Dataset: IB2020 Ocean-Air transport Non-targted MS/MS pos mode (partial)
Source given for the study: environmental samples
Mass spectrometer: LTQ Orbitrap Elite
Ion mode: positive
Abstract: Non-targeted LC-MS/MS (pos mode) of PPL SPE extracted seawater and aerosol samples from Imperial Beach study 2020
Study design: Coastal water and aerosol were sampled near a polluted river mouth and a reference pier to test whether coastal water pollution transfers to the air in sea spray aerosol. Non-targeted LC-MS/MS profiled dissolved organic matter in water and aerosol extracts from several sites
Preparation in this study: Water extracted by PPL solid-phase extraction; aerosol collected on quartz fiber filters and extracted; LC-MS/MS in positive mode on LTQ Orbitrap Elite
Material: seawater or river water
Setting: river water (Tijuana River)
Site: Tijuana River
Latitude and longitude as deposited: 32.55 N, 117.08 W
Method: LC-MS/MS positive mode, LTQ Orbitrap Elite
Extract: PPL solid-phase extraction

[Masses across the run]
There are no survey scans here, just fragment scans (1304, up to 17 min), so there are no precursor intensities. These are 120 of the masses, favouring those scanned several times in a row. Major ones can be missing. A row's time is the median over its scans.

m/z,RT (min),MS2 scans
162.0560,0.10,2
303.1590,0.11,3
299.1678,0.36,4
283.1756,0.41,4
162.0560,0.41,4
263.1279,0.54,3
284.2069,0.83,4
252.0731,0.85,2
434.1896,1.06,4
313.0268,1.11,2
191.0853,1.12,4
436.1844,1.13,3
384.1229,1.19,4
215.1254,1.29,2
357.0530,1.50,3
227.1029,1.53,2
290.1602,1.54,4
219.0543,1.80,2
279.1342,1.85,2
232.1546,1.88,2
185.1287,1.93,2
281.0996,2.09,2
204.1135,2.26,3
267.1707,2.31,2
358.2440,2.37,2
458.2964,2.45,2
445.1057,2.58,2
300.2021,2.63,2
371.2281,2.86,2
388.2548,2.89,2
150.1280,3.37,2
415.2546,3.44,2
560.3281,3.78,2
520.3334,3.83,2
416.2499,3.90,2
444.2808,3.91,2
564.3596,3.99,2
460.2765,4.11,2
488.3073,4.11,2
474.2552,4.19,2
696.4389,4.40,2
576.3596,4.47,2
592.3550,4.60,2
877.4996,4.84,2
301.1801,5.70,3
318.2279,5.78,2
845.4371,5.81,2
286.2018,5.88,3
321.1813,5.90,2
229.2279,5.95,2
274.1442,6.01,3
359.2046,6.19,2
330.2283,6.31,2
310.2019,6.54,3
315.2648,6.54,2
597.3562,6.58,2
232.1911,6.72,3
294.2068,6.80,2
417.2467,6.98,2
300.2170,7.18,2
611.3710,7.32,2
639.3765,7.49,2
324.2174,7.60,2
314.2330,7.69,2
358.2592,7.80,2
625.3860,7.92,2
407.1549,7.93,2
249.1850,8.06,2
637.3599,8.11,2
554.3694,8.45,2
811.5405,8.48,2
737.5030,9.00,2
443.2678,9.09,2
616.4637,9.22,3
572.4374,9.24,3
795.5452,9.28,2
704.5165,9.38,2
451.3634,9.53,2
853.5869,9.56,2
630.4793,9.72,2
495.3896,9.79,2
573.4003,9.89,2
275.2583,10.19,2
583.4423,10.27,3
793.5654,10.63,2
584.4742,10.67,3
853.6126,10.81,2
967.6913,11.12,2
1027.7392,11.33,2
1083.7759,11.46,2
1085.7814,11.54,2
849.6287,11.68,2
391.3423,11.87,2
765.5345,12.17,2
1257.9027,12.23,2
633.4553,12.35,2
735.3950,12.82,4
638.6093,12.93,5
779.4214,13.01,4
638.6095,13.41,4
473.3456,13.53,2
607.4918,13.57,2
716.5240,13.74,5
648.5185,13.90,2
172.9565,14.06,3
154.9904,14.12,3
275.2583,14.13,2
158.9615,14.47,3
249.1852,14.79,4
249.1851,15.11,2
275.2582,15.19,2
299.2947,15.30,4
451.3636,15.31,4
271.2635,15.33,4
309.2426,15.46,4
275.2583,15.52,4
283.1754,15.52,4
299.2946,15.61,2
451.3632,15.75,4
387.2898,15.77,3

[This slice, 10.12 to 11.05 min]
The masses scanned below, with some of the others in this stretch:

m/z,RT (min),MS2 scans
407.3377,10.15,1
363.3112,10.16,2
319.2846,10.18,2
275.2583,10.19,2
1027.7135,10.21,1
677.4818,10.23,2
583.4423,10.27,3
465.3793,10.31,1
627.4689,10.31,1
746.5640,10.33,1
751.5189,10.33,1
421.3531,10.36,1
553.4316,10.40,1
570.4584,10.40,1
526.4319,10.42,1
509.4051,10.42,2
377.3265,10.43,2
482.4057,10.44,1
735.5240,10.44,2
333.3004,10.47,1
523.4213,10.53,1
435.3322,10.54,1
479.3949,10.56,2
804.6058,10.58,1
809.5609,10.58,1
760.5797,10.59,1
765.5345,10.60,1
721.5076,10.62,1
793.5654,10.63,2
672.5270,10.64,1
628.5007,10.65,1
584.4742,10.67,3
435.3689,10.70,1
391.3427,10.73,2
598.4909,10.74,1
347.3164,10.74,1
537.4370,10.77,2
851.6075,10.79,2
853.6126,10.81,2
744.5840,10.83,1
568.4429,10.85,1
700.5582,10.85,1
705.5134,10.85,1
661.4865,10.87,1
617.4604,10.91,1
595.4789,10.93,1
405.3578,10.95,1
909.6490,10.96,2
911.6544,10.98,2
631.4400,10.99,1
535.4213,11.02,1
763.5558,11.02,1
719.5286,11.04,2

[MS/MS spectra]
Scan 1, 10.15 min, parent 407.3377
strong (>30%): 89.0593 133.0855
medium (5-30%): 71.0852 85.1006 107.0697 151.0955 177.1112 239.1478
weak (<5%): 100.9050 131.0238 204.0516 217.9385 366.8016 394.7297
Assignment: Tentative: Laureth-5 (C22H46O6, [M+H]+), CCCCCCCCCCCCOCCOCCOCCOCCOCCO, or a close isomer. Chain, branch and double-bond positions are not determined.
Annotated peaks: m/z 71.0852 C5H11+; m/z 85.1006 C6H13+; m/z 151.0955 C6H15O4+; m/z 239.1478 C10H23O6+

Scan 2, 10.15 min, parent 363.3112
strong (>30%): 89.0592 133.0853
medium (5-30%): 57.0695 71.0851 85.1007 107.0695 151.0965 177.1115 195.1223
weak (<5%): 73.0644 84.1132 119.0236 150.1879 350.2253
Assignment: Level 3: C20H42O5 | [M+H]+ | 3,6,9,12-Tetraoxatetracosan-1-ol or isomer | CCCCCCCCCCCCOCCOCCOCCOCCO Chain isomers are possible.
Annotated peaks: m/z 57.0695 C4H9+; m/z 71.0851 C5H11+; m/z 73.0644 C4H9O+; m/z 85.1007 C6H13+; m/z 107.0695 C4H11O3+; m/z 151.0965 C6H15O4+; m/z 195.1223 C8H19O5+

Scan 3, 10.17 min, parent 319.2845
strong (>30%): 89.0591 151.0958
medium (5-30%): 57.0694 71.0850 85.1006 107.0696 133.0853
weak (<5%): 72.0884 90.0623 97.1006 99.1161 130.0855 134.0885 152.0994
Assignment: [M+H]+ of Triethylene Glycol Monododecyl Ether (C18H38O4); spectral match. CCCCCCCCCCCCOCCOCCOCCO Chain isomers are possible.
Annotated peaks: m/z 57.0694 C4H9+; m/z 71.0850 C5H11+; m/z 85.1006 C6H13+; m/z 97.1006 C7H13+; m/z 99.1161 C7H15+; m/z 107.0696 C4H11O3+; m/z 151.0958 C6H15O4+

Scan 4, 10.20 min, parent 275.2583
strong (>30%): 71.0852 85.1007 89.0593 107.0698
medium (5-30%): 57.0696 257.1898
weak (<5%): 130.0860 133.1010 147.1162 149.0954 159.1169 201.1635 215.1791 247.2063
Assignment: [M+H]+ of C16H34O3; probably 2-(2-dodecoxyethoxy)ethanol, CCCCCCCCCCCCOCCOCCO or a near isomer. Estimated probability 0.70.
Annotated peaks: m/z 57.0696 C4H9+; m/z 71.0852 C5H11+; m/z 85.1007 C6H13+; m/z 107.0698 C4H11O3+

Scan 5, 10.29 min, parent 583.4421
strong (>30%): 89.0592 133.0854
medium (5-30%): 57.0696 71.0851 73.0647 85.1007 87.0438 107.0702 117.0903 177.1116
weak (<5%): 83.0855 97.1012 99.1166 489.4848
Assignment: [M+H]+ of C30H62O10; probably Polidocanol, CCCCCCCCCCCCOCCOCCOCCOCCOCCOCCOCCOCCOCCO or a near isomer. Estimated probability 0.85. Class: Organooxygen compounds.
Annotated peaks: m/z 57.0696 C4H9+; m/z 71.0851 C5H11+; m/z 73.0647 C4H9O+; m/z 85.1007 C6H13+; m/z 87.0438 C4H7O2+; m/z 89.0592 C4H9O2+; m/z 107.0702 C4H11O3+; m/z 117.0903 C6H13O2+; m/z 133.0854 C6H13O3+; m/z 177.1116 C8H17O4+

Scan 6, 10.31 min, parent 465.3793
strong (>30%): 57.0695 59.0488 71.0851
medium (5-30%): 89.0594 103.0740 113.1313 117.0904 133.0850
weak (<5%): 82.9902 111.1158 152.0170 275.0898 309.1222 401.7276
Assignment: Ion C25H53O7+, likely [M+H]+ of C25H52O7; structure open. Estimated probability 0.87. Class: Organooxygen compounds.
Annotated peaks: m/z 57.0695 C4H9+; m/z 59.0488 C3H7O+; m/z 71.0851 C5H11+; m/z 103.0740 C5H11O2+; m/z 111.1158 C8H15+; m/z 113.1313 C8H17+; m/z 117.0904 C6H13O2+

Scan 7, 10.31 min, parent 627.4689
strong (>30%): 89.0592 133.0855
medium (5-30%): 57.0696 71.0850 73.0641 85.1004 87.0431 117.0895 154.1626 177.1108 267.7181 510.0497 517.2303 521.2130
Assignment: [M+H]+ of C32H66O11; a weak lead is CCCCCCCCCCCCOCCOCCOCCOCCOCCOCCOCCOCCOCCOCCO or something close to it. Estimated probability 0.52. Class: Organooxygen compounds.
Annotated peaks: m/z 57.0696 C4H9+; m/z 71.0850 C5H11+; m/z 73.0641 C4H9O+; m/z 85.1004 C6H13+; m/z 87.0431 C4H7O2+; m/z 89.0592 C4H9O2+; m/z 117.0895 C6H13O2+; m/z 133.0855 C6H13O3+; m/z 177.1108 C8H17O4+

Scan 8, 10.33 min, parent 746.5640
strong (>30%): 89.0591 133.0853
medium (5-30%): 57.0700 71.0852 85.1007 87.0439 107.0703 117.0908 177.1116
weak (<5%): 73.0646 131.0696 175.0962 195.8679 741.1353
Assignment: Ion C37H80NO13+, likely [M+NH4]+ of C37H76O13; structure open. Estimated probability 0.74.
Annotated peaks: m/z 57.0700 C4H9+; m/z 71.0852 C5H11+; m/z 85.1007 C6H13+; m/z 87.0439 C4H7O2+; m/z 89.0591 C4H9O2+; m/z 107.0703 C4H11O3+; m/z 117.0908 C6H13O2+; m/z 131.0696 C6H11O3+; m/z 133.0853 C6H13O3+; m/z 175.0962 C8H15O4+; m/z 177.1116 C8H17O4+
Possible structures for C37H76O13 [M+NH4]+ (probability): CCCCCCCCCCCCCOCCOCCOCCOCCOCCOCCOCCOCCOCCOCCOCCOCCO 37%; CC(C)CCCCCCCCCCOCCOCCOCCOCCOCCOCCOCCOCCOCCOCCOCCOCCO 4%; other 59%

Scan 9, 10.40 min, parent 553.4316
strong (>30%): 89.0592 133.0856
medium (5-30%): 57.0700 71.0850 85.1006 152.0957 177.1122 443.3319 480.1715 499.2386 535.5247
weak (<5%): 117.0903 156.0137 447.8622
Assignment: Ion C29H61O9+, likely [M+H]+ of C29H60O9; structure open. Estimated probability 0.96. Class: Organooxygen compounds.
Annotated peaks: m/z 57.0700 C4H9+; m/z 71.0850 C5H11+; m/z 85.1006 C6H13+; m/z 89.0592 C4H9O2+; m/z 117.0903 C6H13O2+; m/z 133.0856 C6H13O3+; m/z 177.1122 C8H17O4+
Possible structures for C29H60O9 [M+H]+ (probability): CCCCCCCCCCCCCOCCOCCOCCOCCOCCOCCOCCOCCO 27%; CCCCCCC(C)CCCCCOCCOCCOCCOCCOCCOCCOCCOCCO (in silico) 3%; other 70%

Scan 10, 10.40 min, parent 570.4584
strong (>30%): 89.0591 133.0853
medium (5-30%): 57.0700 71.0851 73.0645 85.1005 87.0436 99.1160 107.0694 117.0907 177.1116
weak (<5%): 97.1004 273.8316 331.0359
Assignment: Comes out with scan 9, and together they fit one molecule, C29H60O9, as [M+H]+ there and [M+NH4]+ here. [M+NH4]+ of C29H60O9; a weak lead is CCCCCCCCCCCCCOCCOCCOCCOCCOCCOCCOCCOCCO or something close to it. Estimated probability 0.52. Class: Organooxygen compounds.
Annotated peaks: m/z 57.0700 C4H9+; m/z 71.0851 C5H11+; m/z 73.0645 C4H9O+; m/z 85.1005 C6H13+; m/z 87.0436 C4H7O2+; m/z 89.0591 C4H9O2+; m/z 97.1004 C7H13+; m/z 99.1160 C7H15+; m/z 107.0694 C4H11O3+; m/z 117.0907 C6H13O2+; m/z 133.0853 C6H13O3+; m/z 177.1116 C8H17O4+
Possible structures for C29H60O9 [M+NH4]+ (probability): CCCCCCCCCCCCCOCCOCCOCCOCCOCCOCCOCCOCCO 23%; CC(C)CCCCCCCCCCOCCOCCOCCOCCOCCOCCOCCOCCO 10%; other 67%

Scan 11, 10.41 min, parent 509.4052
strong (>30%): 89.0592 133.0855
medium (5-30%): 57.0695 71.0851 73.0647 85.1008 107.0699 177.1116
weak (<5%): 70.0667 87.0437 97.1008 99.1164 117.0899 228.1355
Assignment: The ion is C27H57O8+. Estimated probability 1.00. Class: Organooxygen compounds.
Annotated peaks: m/z 57.0695 C4H9+; m/z 71.0851 C5H11+; m/z 73.0647 C4H9O+; m/z 85.1008 C6H13+; m/z 87.0437 C4H7O2+; m/z 107.0699 C4H11O3+

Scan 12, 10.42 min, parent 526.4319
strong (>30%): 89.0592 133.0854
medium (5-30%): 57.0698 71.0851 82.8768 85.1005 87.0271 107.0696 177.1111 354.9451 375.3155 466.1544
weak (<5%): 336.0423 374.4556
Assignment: [M+NH4]+ of C27H56O8; a weak lead is CCCCCCCCCCCCCOCCOCCOCCOCCOCCOCCOCCO or something close to it. Estimated probability 0.52.
Annotated peaks: m/z 57.0698 C4H9+; m/z 71.0851 C5H11+; m/z 85.1005 C6H13+; m/z 107.0696 C4H11O3+
Possible structures for C27H56O8 [M+NH4]+ (probability): CCCCCCCCCCCCCOCCOCCOCCOCCOCCOCCOCCO 40%; CC(C)CCCCCCCCCCOCCOCCOCCOCCOCCOCCOCCO 4%; other 56%

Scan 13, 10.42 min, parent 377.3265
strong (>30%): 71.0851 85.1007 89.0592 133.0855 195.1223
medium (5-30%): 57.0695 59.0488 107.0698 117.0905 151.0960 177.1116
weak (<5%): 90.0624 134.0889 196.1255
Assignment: [M+H]+ of C21H44O5; a weak lead is 2-[2-[2-(2-tridecoxyethoxy)ethoxy]ethoxy]ethanol, CCCCCCCCCCCCCOCCOCCOCCOCCO or something close to it. Estimated probability 0.58. Class: Organooxygen compounds.
Annotated peaks: m/z 57.0695 C4H9+; m/z 59.0488 C3H7O+; m/z 71.0851 C5H11+; m/z 85.1007 C6H13+; m/z 107.0698 C4H11O3+; m/z 117.0905 C6H13O2+; m/z 151.0960 C6H15O4+; m/z 195.1223 C8H19O5+

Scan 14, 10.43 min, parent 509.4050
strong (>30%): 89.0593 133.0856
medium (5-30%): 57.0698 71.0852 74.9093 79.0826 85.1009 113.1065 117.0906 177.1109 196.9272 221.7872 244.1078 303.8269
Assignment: Comes out with scan 12, and the two masses fit one molecule, C27H56O8, as [M+NH4]+ there and [M+H]+ here. That would make the ion C27H57O8+.
Annotated peaks: m/z 57.0698 C4H9+; m/z 71.0852 C5H11+; m/z 85.1009 C6H13+; m/z 117.0906 C6H13O2+

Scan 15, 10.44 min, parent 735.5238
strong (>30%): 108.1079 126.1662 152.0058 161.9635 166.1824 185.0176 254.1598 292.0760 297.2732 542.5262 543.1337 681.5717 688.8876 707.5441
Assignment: Ion formula probably C37H76NaO12+. Another ion of the same compound would help confirm this. Some main peaks are unassigned, so the spectrum may be mixed.

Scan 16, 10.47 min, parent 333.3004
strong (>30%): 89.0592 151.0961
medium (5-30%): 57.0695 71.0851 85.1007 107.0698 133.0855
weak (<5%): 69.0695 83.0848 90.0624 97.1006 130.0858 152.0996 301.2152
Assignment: [M+H]+ of C19H40O4; a weak lead is 2-[2-(2-tridecoxyethoxy)ethoxy]ethanol, CCCCCCCCCCCCCOCCOCCOCCO or something close to it. Estimated probability 0.64. Class: Organooxygen compounds.
Annotated peaks: m/z 57.0695 C4H9+; m/z 71.0851 C5H11+; m/z 85.1007 C6H13+; m/z 107.0698 C4H11O3+; m/z 151.0961 C6H15O4+

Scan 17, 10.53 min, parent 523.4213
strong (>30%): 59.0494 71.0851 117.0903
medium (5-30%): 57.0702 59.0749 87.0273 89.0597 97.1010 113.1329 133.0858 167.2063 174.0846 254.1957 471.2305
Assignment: Ion C28H59O8+, likely [M+H]+ of C28H58O8; structure open. Estimated probability 0.71. Class: Organooxygen compounds.
Annotated peaks: m/z 57.0702 C4H9+; m/z 59.0494 C3H7O+; m/z 71.0851 C5H11+; m/z 97.1010 C7H13+; m/z 113.1329 C8H17+; m/z 117.0903 C6H13O2+

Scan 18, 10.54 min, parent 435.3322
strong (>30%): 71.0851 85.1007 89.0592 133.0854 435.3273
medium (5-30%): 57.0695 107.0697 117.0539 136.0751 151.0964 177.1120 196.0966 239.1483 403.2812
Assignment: Ion C23H47O7+, likely [M+H]+ of C23H46O7; structure open. Estimated probability 0.95.
Annotated peaks: m/z 57.0695 C4H9+; m/z 71.0851 C5H11+; m/z 85.1007 C6H13+; m/z 89.0592 C4H9O2+; m/z 107.0697 C4H11O3+; m/z 117.0539 C5H9O3+; m/z 133.0854 C6H13O3+; m/z 151.0964 C6H15O4+; m/z 177.1120 C8H17O4+; m/z 239.1483 C10H23O6+; m/z 435.3273 precursor

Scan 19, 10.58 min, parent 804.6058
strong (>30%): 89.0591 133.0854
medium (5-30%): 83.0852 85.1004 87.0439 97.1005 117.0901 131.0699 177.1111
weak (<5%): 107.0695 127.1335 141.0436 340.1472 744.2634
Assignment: Ion C40H86NO14+, likely [M+NH4]+ of C40H82O14; structure open. Estimated probability 0.91. Class: Organooxygen compounds.
Annotated peaks: m/z 83.0852 C6H11+; m/z 85.1004 C6H13+; m/z 87.0439 C4H7O2+; m/z 89.0591 C4H9O2+; m/z 97.1005 C7H13+; m/z 107.0695 C4H11O3+; m/z 117.0901 C6H13O2+; m/z 131.0699 C6H11O3+; m/z 133.0854 C6H13O3+; m/z 177.1111 C8H17O4+
Possible structures for C40H82O14 [M+NH4]+ (probability): CCCCCCCCCCCCCCOCCOCCOCCOCCOCCOCCOCCOCCOCCOCCOCCOCCOCCO 49%; other 51%

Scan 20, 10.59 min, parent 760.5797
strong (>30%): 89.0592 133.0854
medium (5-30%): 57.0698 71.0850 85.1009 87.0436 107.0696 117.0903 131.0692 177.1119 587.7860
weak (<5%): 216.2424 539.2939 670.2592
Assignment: [M+NH4]+ of C38H78O13; a weak lead is CCCCCCCCCCCCCCOCCOCCOCCOCCOCCOCCOCCOCCOCCOCCOCCOCCO or something close to it. Estimated probability 0.50.
Annotated peaks: m/z 57.0698 C4H9+; m/z 71.0850 C5H11+; m/z 85.1009 C6H13+; m/z 87.0436 C4H7O2+; m/z 89.0592 C4H9O2+; m/z 107.0696 C4H11O3+; m/z 117.0903 C6H13O2+; m/z 131.0692 C6H11O3+; m/z 133.0854 C6H13O3+; m/z 177.1119 C8H17O4+

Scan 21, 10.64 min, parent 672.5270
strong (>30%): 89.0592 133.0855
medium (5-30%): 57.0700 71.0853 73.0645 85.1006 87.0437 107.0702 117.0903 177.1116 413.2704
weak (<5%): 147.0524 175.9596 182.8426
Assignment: [M+NH4]+ of C34H70O11; a weak lead is CCCCCCCCCCCCCCOCCOCCOCCOCCOCCOCCOCCOCCOCCOCCO or something close to it. Estimated probability 0.53.
Annotated peaks: m/z 57.0700 C4H9+; m/z 71.0853 C5H11+; m/z 73.0645 C4H9O+; m/z 85.1006 C6H13+; m/z 87.0437 C4H7O2+; m/z 89.0592 C4H9O2+; m/z 107.0702 C4H11O3+; m/z 117.0903 C6H13O2+; m/z 133.0855 C6H13O3+; m/z 177.1116 C8H17O4+
Possible structures for C34H70O11 [M+NH4]+ (probability): CCCCCCCCCCCCCCOCCOCCOCCOCCOCCOCCOCCOCCOCCOCCO 44%; other 56%

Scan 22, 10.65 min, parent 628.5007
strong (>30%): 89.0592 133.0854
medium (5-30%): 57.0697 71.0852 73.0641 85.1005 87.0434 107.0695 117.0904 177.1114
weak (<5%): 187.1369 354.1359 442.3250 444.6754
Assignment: Ion C32H70NO10+, likely [M+NH4]+ of C32H66O10; structure open. Estimated probability 0.95. Class: Organooxygen compounds.
Annotated peaks: m/z 57.0697 C4H9+; m/z 71.0852 C5H11+; m/z 73.0641 C4H9O+; m/z 85.1005 C6H13+; m/z 87.0434 C4H7O2+; m/z 89.0592 C4H9O2+; m/z 107.0695 C4H11O3+; m/z 117.0904 C6H13O2+; m/z 133.0854 C6H13O3+; m/z 177.1114 C8H17O4+

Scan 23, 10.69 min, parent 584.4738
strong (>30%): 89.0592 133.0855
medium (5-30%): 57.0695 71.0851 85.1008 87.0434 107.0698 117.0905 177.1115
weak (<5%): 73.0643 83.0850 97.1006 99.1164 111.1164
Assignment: [M+NH4]+ of C30H62O9; a weak lead is CCCCCCCCCCCCCCOCCOCCOCCOCCOCCOCCOCCOCCO or something close to it. Estimated probability 0.53. Class: Organooxygen compounds.
Annotated peaks: m/z 57.0695 C4H9+; m/z 71.0851 C5H11+; m/z 73.0643 C4H9O+; m/z 83.0850 C6H11+; m/z 85.1008 C6H13+; m/z 87.0434 C4H7O2+; m/z 89.0592 C4H9O2+; m/z 97.1006 C7H13+; m/z 107.0698 C4H11O3+; m/z 117.0905 C6H13O2+; m/z 133.0855 C6H13O3+; m/z 177.1115 C8H17O4+
Possible structures for C30H62O9 [M+NH4]+ (probability): CCCCCCCCCCCCCCOCCOCCOCCOCCOCCOCCOCCOCCO 43%; other 57%

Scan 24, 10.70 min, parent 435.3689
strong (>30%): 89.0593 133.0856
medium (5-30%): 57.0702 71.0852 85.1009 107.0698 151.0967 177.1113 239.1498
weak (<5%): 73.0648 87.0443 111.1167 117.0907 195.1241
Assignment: [M+H]+ of C24H50O6; a weak lead is CCCCCCCCCCCCCCOCCOCCOCCOCCOCCO or something close to it. Estimated probability 0.53. Class: Organooxygen compounds.
Annotated peaks: m/z 57.0702 C4H9+; m/z 71.0852 C5H11+; m/z 85.1009 C6H13+; m/z 107.0698 C4H11O3+; m/z 151.0967 C6H15O4+

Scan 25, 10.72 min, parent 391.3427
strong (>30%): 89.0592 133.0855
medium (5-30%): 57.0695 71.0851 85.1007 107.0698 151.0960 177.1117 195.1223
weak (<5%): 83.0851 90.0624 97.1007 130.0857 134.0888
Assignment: [M+H]+ of C22H46O5; a weak lead is 2-[2-[2-(2-tetradecoxyethoxy)ethoxy]ethoxy]ethanol, CCCCCCCCCCCCCCOCCOCCOCCOCCO or something close to it. Estimated probability 0.64.
Annotated peaks: m/z 57.0695 C4H9+; m/z 71.0851 C5H11+; m/z 85.1007 C6H13+; m/z 107.0698 C4H11O3+; m/z 151.0960 C6H15O4+; m/z 195.1223 C8H19O5+

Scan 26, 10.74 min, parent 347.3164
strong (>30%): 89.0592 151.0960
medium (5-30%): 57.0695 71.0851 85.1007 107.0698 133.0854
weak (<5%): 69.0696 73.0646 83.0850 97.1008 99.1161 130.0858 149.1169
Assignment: [M+H]+ of C20H42O4; probably 2-[2-(2-tetradecoxyethoxy)ethoxy]ethanol, CCCCCCCCCCCCCCOCCOCCOCCO or a near isomer. Estimated probability 0.71.
Annotated peaks: m/z 57.0695 C4H9+; m/z 71.0851 C5H11+; m/z 85.1007 C6H13+; m/z 107.0698 C4H11O3+; m/z 151.0960 C6H15O4+

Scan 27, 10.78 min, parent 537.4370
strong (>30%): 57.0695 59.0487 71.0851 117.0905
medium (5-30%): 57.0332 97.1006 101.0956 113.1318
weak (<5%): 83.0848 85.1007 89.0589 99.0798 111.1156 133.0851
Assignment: Ion formula probably C29H61O8+. Estimated probability 0.89. Class: Organooxygen compounds.
Annotated peaks: m/z 57.0332 C3H5O+; m/z 57.0695 C4H9+; m/z 59.0487 C3H7O+; m/z 71.0851 C5H11+; m/z 85.1007 C6H13+; m/z 97.1006 C7H13+; m/z 101.0956 C6H13O+; m/z 111.1156 C8H15+; m/z 113.1318 C8H17+; m/z 117.0905 C6H13O2+

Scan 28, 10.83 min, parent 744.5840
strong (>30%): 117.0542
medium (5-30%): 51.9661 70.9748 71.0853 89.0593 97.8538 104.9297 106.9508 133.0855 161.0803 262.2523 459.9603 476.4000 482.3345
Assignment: Ion formula probably C38H82NO12+. Estimated probability 0.51.
Annotated peaks: m/z 71.0853 C5H11+; m/z 89.0593 C4H9O2+; m/z 117.0542 C5H9O3+; m/z 133.0855 C6H13O3+; m/z 161.0803 C7H13O4+; m/z 262.2523 C18H32N+
Possible structures for C38H78O12 [M+NH4]+ (probability): CCCCCCCCCCCCCCCCOCCOCCOCCOCCOCCOCCOCCOCCOCCOCCOCCO 11%; other 89%

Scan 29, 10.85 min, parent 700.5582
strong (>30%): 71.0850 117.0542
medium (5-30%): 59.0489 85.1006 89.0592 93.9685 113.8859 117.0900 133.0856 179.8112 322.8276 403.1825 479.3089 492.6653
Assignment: Ion C36H78NO11+, likely [M+NH4]+ of C36H74O11; structure open. Estimated probability 0.79.
Annotated peaks: m/z 59.0489 C3H7O+; m/z 71.0850 C5H11+; m/z 85.1006 C6H13+; m/z 89.0592 C4H9O2+; m/z 117.0542 C5H9O3+; m/z 117.0900 C6H13O2+; m/z 133.0856 C6H13O3+
Possible structures for C36H74O11 [M+NH4]+ (probability): CCCCCCCCCCCCCCCCOCCOCCOCCOCCOCCOCCOCCOCCOCCOCCO 44%; CCCCCCCCOCCOCCOCCOCCOCCOCCOCCOCCOCCOCCOCCCCCCCC 8%; CCCCCCCCCCCCCCCOCCOCCOCCOCCOCCOCCOCCOCCOCCOCCOC 3%; other 45%

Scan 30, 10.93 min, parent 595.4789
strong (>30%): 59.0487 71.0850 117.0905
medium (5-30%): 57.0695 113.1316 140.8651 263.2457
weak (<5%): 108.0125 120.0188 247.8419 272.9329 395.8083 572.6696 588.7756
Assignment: Ion formula probably C32H67O9+. Another ion of the same compound would help confirm this. Estimated probability 0.85.
Annotated peaks: m/z 57.0695 C4H9+; m/z 59.0487 C3H7O+; m/z 71.0850 C5H11+; m/z 113.1316 C8H17+; m/z 117.0905 C6H13O2+

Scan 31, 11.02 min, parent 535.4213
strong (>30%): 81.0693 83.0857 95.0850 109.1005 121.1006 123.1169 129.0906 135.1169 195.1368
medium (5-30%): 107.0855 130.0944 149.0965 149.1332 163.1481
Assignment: Ion formula probably C29H59O8+. Another ion of the same compound would help confirm this. Estimated probability 0.71.
Annotated peaks: m/z 81.0693 C6H9+; m/z 83.0857 C6H11+; m/z 95.0850 C7H11+; m/z 107.0855 C8H11+; m/z 109.1005 C8H13+; m/z 121.1006 C9H13+; m/z 123.1169 C9H15+; m/z 129.0906 C7H13O2+; m/z 135.1169 C10H15+; m/z 163.1481 C12H19+; m/z 195.1368 C12H19O2+

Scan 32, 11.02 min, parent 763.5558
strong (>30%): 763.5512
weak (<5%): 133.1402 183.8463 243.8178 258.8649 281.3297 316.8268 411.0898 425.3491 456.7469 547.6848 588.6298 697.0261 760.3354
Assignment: Ion formula probably C39H80NaO12+. Another ion of the same compound would help confirm this.

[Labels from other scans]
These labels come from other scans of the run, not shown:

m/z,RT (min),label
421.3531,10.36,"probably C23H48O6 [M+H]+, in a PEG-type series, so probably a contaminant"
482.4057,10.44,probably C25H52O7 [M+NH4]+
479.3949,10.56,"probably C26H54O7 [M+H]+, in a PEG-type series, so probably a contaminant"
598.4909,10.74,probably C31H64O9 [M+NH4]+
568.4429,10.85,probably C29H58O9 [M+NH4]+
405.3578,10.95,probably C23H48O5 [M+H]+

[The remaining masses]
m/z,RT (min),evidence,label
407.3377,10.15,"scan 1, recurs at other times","tentatively Laureth-5 or an isomer, C22H46O6 [M+H]+, usually a lab contaminant (perhaps background, or a peak's tail)"
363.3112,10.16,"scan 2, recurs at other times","tentatively 3,6,9,12-Tetraoxatetracosan-1-ol or an isomer, C20H42O5 [M+H]+, usually a lab contaminant (perhaps background, or a peak's tail)"
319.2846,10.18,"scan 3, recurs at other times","putatively Triethylene Glycol Monododecyl Ether or an isomer, C18H38O4 [M+H]+, usually a lab contaminant (perhaps background, or a peak's tail)"
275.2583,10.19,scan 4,"likely 2-(2-dodecoxyethoxy)ethanol or an isomer, C16H34O3 [M+H]+, usually a lab contaminant"
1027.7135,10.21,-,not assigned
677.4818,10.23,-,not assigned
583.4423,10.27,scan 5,"likely Polidocanol or an isomer, C30H62O10 [M+H]+, usually a lab contaminant"
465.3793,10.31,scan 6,"probably C25H52O7 [M+H]+, in a PEG-type series, so probably a contaminant"
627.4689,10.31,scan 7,"tentatively CCCCCCCCCCCCOCCOCCOCCOCCOCCOCCOCCOCCOCCOCCO or an isomer, C32H66O11 [M+H]+, usually a lab contaminant"
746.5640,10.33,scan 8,probably C37H76O13 [M+NH4]+
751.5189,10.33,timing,probably [M+Na]+ of the molecule that gives 746.5640 (C37H76O13)
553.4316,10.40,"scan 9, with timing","probably [M+H]+ of the molecule that gives 570.4584 (tentatively CCCCCCCCCCCCCOCCOCCOCCOCCOCCOCCOCCOCCO or an isomer), usually a lab contaminant"
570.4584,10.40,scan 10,"tentatively CCCCCCCCCCCCCOCCOCCOCCOCCOCCOCCOCCOCCO or an isomer, C29H60O9 [M+NH4]+, usually a lab contaminant"
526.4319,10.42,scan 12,"tentatively CCCCCCCCCCCCCOCCOCCOCCOCCOCCOCCOCCO or an isomer, C27H56O8 [M+NH4]+, usually a lab contaminant"
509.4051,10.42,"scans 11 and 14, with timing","probably [M+H]+ of the molecule that gives 526.4319 (tentatively CCCCCCCCCCCCCOCCOCCOCCOCCOCCOCCOCCO or an isomer), usually a lab contaminant"
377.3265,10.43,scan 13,"tentatively 2-[2-[2-(2-tridecoxyethoxy)ethoxy]ethoxy]ethanol or an isomer, C21H44O5 [M+H]+, usually a lab contaminant"
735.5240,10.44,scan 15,tentatively C37H76NaO12+ (the spectrum may be mixed)
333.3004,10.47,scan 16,"tentatively 2-[2-(2-tridecoxyethoxy)ethoxy]ethanol or an isomer, C19H40O4 [M+H]+, usually a lab contaminant"
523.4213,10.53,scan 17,"probably C28H58O8 [M+H]+, in a PEG-type series, so probably a contaminant"
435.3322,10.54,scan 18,probably C23H46O7 [M+H]+
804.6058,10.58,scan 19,probably C40H82O14 [M+NH4]+
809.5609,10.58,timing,probably [M+Na]+ of the molecule that gives 804.6058 (C40H82O14)
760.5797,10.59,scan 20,"tentatively CCCCCCCCCCCCCCOCCOCCOCCOCCOCCOCCOCCOCCOCCOCCOCCOCCO or an isomer, C38H78O13 [M+NH4]+, usually a lab contaminant"
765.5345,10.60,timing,"probably [M+Na]+ of the molecule that gives 760.5797 (C38H78O13), usually a lab contaminant"
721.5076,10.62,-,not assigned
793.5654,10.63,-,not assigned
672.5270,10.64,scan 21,"tentatively CCCCCCCCCCCCCCOCCOCCOCCOCCOCCOCCOCCOCCOCCOCCO or an isomer, C34H70O11 [M+NH4]+, usually a lab contaminant"
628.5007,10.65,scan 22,probably C32H66O10 [M+NH4]+
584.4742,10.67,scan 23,"tentatively CCCCCCCCCCCCCCOCCOCCOCCOCCOCCOCCOCCOCCO or an isomer, C30H62O9 [M+NH4]+, usually a lab contaminant"
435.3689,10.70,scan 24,"tentatively CCCCCCCCCCCCCCOCCOCCOCCOCCOCCO or an isomer, C24H50O6 [M+H]+, usually a lab contaminant"
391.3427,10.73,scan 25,"tentatively 2-[2-[2-(2-tetradecoxyethoxy)ethoxy]ethoxy]ethanol or an isomer, C22H46O5 [M+H]+, usually a lab contaminant"
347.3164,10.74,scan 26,"likely 2-[2-(2-tetradecoxyethoxy)ethoxy]ethanol or an isomer, C20H42O4 [M+H]+, usually a lab contaminant"
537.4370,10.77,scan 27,tentatively C29H61O8+
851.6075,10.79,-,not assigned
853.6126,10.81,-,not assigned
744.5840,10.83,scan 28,tentatively C38H82NO12+
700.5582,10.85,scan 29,probably C36H74O11 [M+NH4]+
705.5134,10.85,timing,probably [M+Na]+ of the molecule that gives 700.5582 (C36H74O11)
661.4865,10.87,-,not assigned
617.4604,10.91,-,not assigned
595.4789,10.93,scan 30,tentatively C32H67O9+
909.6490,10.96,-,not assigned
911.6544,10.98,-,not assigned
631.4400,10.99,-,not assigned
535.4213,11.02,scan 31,tentatively C29H59O8+
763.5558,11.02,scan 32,tentatively C39H80NaO12+
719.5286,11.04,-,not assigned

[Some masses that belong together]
- At 10.33 min, 2 masses probably come from one molecule, C37H76O13: 746.5640 [M+NH4]+ and 751.5189 [M+Na]+.
- At 10.40 min, 2 masses probably come from one molecule, tentatively CCCCCCCCCCCCCOCCOCCOCCOCCOCCOCCOCCOCCO or an isomer (C29H60O9), usually a lab contaminant: 570.4584 [M+NH4]+ and 553.4316 [M+H]+.
- At 10.42 min, 2 masses probably come from one molecule, tentatively CCCCCCCCCCCCCOCCOCCOCCOCCOCCOCCOCCO or an isomer (C27H56O8), usually a lab contaminant: 526.4319 [M+NH4]+ and 509.4051 [M+H]+.
- At 10.58 min, 2 masses probably come from one molecule, C40H82O14: 804.6058 [M+NH4]+ and 809.5609 [M+Na]+.
- At 10.59 min, 2 masses probably come from one molecule, tentatively CCCCCCCCCCCCCCOCCOCCOCCOCCOCCOCCOCCOCCOCCOCCOCCOCCO or an isomer (C38H78O13), usually a lab contaminant: 760.5797 [M+NH4]+ and 765.5345 [M+Na]+.
- At 10.85 min, 2 masses probably come from one molecule, C36H74O11: 700.5582 [M+NH4]+ and 705.5134 [M+Na]+.